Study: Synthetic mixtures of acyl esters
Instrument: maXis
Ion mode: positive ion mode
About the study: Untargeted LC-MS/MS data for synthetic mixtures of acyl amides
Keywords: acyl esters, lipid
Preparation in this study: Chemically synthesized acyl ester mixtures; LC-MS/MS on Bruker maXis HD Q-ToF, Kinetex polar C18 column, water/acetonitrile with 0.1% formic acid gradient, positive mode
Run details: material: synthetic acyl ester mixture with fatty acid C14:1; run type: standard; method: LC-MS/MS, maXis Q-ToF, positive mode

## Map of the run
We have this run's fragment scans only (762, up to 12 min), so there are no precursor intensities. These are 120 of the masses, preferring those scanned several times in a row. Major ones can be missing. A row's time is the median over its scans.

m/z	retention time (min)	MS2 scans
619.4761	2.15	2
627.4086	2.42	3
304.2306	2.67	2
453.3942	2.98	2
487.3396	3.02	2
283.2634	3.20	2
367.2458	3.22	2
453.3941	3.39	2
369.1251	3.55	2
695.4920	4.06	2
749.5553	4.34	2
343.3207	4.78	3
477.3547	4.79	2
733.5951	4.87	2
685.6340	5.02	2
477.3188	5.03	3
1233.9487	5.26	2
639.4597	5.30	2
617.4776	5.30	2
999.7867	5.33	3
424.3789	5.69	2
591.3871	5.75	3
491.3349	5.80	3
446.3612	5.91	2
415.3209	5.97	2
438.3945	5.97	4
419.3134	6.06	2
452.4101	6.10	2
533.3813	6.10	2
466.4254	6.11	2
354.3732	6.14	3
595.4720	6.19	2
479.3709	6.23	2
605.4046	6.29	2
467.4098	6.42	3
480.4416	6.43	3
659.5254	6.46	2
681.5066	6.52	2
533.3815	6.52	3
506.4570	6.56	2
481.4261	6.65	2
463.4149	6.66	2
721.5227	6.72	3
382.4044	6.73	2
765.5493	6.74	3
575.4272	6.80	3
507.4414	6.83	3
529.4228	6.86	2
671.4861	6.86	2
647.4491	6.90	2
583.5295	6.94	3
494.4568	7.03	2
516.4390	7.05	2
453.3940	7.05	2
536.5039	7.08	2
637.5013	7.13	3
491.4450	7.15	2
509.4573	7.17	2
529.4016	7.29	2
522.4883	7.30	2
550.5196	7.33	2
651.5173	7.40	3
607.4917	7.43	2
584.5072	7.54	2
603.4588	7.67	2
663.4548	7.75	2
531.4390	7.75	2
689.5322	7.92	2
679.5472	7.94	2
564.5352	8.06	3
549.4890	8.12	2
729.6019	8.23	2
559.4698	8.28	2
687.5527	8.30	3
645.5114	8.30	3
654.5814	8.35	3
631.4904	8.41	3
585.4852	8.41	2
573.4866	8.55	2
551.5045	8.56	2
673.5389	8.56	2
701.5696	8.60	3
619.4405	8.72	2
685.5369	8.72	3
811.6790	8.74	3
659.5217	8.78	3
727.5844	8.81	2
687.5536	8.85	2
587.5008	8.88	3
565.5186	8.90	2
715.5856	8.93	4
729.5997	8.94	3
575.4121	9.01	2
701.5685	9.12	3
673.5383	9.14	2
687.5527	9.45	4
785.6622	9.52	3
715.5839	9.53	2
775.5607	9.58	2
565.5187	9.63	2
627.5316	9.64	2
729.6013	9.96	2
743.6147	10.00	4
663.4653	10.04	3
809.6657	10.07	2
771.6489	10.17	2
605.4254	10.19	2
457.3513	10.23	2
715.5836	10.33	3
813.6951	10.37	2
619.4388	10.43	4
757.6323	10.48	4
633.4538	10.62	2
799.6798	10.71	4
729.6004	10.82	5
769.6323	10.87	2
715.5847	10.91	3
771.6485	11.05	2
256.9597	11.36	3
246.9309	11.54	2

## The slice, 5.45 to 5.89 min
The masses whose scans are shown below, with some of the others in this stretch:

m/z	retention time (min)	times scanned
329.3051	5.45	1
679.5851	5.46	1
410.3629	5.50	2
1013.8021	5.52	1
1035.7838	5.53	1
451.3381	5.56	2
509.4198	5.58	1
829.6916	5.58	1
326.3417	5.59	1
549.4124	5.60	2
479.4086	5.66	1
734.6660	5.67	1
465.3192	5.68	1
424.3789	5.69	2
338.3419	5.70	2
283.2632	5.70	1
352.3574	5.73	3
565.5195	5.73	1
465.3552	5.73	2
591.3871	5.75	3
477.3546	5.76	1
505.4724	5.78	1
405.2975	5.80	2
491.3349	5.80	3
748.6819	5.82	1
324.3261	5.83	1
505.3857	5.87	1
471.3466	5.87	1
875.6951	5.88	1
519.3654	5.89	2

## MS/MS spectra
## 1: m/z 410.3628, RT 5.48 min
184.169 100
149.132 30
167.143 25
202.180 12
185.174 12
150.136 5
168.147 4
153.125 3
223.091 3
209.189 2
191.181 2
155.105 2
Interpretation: Ion formula probably C25H48NO3+. (p = 0.77). Class: Fatty Acyls.
Peak formulas, by exact mass:
  149.132 = C11H17+
  167.143 = C11H19O+
  184.169 = C11H22NO+
  202.180 = C11H24NO2+

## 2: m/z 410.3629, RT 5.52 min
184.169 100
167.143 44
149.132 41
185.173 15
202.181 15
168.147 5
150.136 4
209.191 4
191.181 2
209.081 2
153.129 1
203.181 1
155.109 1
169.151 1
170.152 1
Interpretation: Ion formula probably C25H48NO3+. (p = 0.77). Class: Fatty Acyls.
Peak formulas, by exact mass:
  149.132 = C11H17+
  167.143 = C11H19O+
  184.169 = C11H22NO+

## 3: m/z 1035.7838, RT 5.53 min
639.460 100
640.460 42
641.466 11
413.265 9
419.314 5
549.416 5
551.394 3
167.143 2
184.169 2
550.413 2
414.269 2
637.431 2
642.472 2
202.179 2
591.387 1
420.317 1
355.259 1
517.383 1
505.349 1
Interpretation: Ion formula probably C62H108NaO10+. Another ion of the same compound would help confirm this. (p = 0.86).
Peak formulas, by exact mass:
  413.265 = C24H38NaO4+
  419.314 = C26H43O4+

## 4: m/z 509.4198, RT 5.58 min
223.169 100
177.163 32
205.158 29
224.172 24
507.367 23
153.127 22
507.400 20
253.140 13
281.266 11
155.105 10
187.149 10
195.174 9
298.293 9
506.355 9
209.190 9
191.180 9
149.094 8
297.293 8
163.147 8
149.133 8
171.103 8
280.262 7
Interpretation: Ion formula probably C31H57O5+. (p = 0.78).
Peak formulas, by exact mass:
  149.133 = C11H17+
  153.127 = C10H17O+
  163.147 = C12H19+
  177.163 = C13H21+
  195.174 = C13H23O+
  205.158 = C14H21O+
  209.190 = C14H25O+
  223.169 = C14H23O2+

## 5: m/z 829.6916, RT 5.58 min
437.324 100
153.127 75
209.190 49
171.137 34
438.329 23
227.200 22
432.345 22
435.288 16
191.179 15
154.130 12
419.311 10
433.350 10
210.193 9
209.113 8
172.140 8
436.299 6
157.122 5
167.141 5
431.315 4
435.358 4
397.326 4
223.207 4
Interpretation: By mass alone: 171.137 C10H19O2+, 157.122 C9H17O2+, 153.127 C10H17O+. No confident formula. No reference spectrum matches.

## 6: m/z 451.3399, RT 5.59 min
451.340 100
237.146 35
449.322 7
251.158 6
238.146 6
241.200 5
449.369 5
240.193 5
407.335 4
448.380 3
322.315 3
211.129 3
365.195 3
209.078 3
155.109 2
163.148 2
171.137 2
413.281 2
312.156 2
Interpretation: By mass alone: 171.137 C10H19O2+, 163.148 C12H19+. No confident formula. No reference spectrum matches.

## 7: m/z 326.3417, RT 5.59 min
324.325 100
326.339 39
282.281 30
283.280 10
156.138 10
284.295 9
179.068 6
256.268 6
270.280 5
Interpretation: Ion formula probably C21H44NO+.

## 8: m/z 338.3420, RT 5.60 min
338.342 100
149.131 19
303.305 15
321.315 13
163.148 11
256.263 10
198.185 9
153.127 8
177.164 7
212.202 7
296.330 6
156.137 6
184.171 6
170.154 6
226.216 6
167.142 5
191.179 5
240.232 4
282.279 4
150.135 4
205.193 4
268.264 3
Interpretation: A weak lead: FA 22:1 amide, C22H43NO, [M+H]+. (p = 0.50).
Peak formulas, by exact mass:
  149.131 = C11H17+
  153.127 = C10H17O+
  156.137 = C9H18NO+
  163.148 = C12H19+
  167.142 = C11H19O+
  170.154 = C10H20NO+
  177.164 = C13H21+
  198.185 = C12H24NO+
  226.216 = C14H28NO+
  240.232 = C15H30NO+
  256.263 = C16H34NO+
  282.279 = C18H36NO+
  296.330 = C20H42N+
  321.315 = C22H41O+
  338.342 = precursor

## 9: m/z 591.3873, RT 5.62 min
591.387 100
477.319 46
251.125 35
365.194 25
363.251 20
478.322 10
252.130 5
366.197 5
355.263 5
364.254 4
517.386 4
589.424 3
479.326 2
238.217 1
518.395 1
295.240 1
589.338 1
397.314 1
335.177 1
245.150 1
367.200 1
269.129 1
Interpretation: Ion C32H56NaO8+, likely [M+Na]+ of C32H56O8; structure open. (p = 0.98).
Peak formulas, by exact mass:
  251.125 = C12H20NaO4+
  363.251 = C20H36NaO4+
  365.194 = C20H29O6+
  477.319 = C28H45O6+
  517.386 = C30H54NaO5+
  591.387 = precursor

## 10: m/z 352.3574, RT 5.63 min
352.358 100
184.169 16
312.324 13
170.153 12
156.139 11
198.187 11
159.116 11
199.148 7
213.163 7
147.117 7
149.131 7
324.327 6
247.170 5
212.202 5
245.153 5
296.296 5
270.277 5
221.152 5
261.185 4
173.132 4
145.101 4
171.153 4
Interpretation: Ion C23H46NO+, likely [M+H]+ of C23H45NO; structure open.

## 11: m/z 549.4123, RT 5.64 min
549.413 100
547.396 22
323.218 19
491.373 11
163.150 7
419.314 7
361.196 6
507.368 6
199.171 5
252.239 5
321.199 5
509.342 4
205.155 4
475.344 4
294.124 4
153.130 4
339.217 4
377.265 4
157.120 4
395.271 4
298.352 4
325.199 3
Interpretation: Ion formula probably C31H58NaO6+.

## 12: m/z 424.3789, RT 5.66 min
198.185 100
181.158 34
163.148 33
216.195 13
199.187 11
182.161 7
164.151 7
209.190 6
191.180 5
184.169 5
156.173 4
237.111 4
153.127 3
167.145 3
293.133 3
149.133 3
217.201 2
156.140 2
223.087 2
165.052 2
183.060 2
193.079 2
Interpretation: Ion C26H50NO3+, likely [M+H]+ of C26H49NO3; structure open. (p = 0.70).
Peak formulas, by exact mass:
  163.148 = C12H19+
  181.158 = C12H21O+
  184.169 = C11H22NO+
  198.185 = C12H24NO+
  209.190 = C14H25O+
  216.195 = C12H26NO2+

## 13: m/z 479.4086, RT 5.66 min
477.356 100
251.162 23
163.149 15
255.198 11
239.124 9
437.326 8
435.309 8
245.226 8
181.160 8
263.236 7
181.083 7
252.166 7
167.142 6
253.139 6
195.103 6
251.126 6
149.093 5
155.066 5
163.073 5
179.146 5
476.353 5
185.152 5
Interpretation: Ion formula probably C30H55O4+. This scan alone may not settle the call.

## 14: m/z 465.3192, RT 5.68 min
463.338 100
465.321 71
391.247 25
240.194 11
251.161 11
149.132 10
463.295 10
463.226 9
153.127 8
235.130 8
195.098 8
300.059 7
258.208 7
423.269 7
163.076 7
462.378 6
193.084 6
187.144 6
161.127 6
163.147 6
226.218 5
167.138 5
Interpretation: By mass alone: 153.127 C10H17O+, 149.132 C11H17+. No confident formula. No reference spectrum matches.

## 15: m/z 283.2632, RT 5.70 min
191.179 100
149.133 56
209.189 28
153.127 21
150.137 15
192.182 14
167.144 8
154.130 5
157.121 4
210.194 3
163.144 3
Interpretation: Ion C18H35O2+, likely [M+H]+ of C18H34O2; structure open. Much of the strong signal is not assigned to this ion.

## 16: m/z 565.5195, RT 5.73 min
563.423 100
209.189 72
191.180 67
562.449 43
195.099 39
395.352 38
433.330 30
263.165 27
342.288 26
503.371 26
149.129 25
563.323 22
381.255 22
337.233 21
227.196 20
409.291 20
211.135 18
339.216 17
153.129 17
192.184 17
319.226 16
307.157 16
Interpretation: Comes out with scan 15, and the two masses fit one molecule, C18H34O2, as [M+H]+ there and [2M+H]+ here. So this ion is probably C36H69O4+.

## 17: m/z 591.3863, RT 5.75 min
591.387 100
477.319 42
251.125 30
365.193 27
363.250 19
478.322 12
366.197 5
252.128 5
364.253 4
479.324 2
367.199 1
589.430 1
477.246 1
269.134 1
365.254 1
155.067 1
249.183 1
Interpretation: Ion C32H56NaO8+, likely [M+Na]+ of C32H56O8; structure open. (p = 0.98).
Peak formulas, by exact mass:
  251.125 = C12H20NaO4+
  363.250 = C20H36NaO4+
  365.193 = C18H30NaO6+
  591.387 = precursor

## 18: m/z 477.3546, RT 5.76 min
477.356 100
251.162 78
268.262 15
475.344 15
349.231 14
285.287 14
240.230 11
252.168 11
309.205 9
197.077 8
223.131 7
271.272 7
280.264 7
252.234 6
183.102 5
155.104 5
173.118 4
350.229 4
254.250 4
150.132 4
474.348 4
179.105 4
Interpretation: No confident formula. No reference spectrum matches.

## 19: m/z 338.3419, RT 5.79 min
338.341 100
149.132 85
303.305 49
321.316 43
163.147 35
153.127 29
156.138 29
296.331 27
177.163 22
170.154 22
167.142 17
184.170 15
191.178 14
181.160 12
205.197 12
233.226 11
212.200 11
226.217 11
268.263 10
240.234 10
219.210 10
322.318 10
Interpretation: Ion C22H44NO+, likely [M+H]+ of C22H43NO; structure open. (p = 0.99).
Peak formulas, by exact mass:
  149.132 = C11H17+
  153.127 = C10H17O+
  156.138 = C9H18NO+
  163.147 = C12H19+
  167.142 = C11H19O+
  170.154 = C10H20NO+
  177.163 = C13H21+
  184.170 = C11H22NO+
  212.200 = C13H26NO+
  226.217 = C14H28NO+
  268.263 = C17H34NO+
  296.331 = C20H42N+
  303.305 = C22H39+
  338.341 = precursor

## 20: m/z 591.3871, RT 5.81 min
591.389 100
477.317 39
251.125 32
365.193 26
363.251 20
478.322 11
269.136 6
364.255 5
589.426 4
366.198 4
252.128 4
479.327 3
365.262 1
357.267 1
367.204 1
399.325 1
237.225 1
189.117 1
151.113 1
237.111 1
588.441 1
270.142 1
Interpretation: Ion C32H56NaO8+, likely [M+Na]+ of C32H56O8; structure open. (p = 0.98).
Peak formulas, by exact mass:
  251.125 = C12H20NaO4+
  269.136 = C12H22NaO5+
  363.251 = C22H35O4+
  365.193 = C18H30NaO6+
  477.317 = C26H46NaO6+
  591.389 = precursor

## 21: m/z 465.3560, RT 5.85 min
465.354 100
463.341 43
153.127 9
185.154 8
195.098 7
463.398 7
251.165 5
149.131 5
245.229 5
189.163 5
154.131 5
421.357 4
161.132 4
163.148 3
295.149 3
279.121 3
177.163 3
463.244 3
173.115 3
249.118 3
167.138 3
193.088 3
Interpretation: By mass alone: 163.148 C12H19+, 161.132 C12H17+, 153.127 C10H17O+. Formula candidates: C28H49O5+, score 0.11. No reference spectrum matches.

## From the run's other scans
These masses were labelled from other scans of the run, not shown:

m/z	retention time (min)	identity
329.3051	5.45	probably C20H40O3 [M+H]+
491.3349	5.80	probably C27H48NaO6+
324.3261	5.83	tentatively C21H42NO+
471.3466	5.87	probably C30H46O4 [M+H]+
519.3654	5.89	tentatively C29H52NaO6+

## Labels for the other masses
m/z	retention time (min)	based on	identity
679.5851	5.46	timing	probably [2M+Na]+ of the molecule that gives 329.3051 (C20H40O3)
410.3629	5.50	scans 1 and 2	tentatively C25H48NO3+
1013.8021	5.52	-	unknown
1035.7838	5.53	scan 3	tentatively C62H108NaO10+
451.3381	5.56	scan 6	unknown
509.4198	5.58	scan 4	tentatively C31H57O5+
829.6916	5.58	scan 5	unknown
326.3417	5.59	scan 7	tentatively C21H44NO+
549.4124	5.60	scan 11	tentatively C31H58NaO6+
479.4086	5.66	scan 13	tentatively C30H55O4+
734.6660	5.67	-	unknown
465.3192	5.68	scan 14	unknown
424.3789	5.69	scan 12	probably C26H49NO3 [M+H]+
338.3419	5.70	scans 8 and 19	tentatively FA 22:1 amide, C22H43NO [M+H]+, usually a lab contaminant
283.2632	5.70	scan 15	probably C18H34O2 [M+H]+ (the spectrum may be mixed)
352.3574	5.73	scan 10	probably C23H45NO [M+H]+
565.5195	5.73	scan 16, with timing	probably [2M+H]+ of the molecule that gives 283.2632 (C18H34O2)
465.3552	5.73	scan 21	unknown
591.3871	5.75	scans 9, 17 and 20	probably C32H56O8 [M+Na]+
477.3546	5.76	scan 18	unknown
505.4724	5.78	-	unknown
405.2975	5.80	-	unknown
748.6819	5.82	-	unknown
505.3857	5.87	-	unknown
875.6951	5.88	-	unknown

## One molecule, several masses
- At 5.45 min, 2 masses probably come from one molecule, C20H40O3: 329.3051 [M+H]+ and 679.5851 [2M+Na]+.
- At 5.70 min, 2 masses probably come from one molecule, C18H34O2: 283.2632 [M+H]+ and 565.5195 [2M+H]+.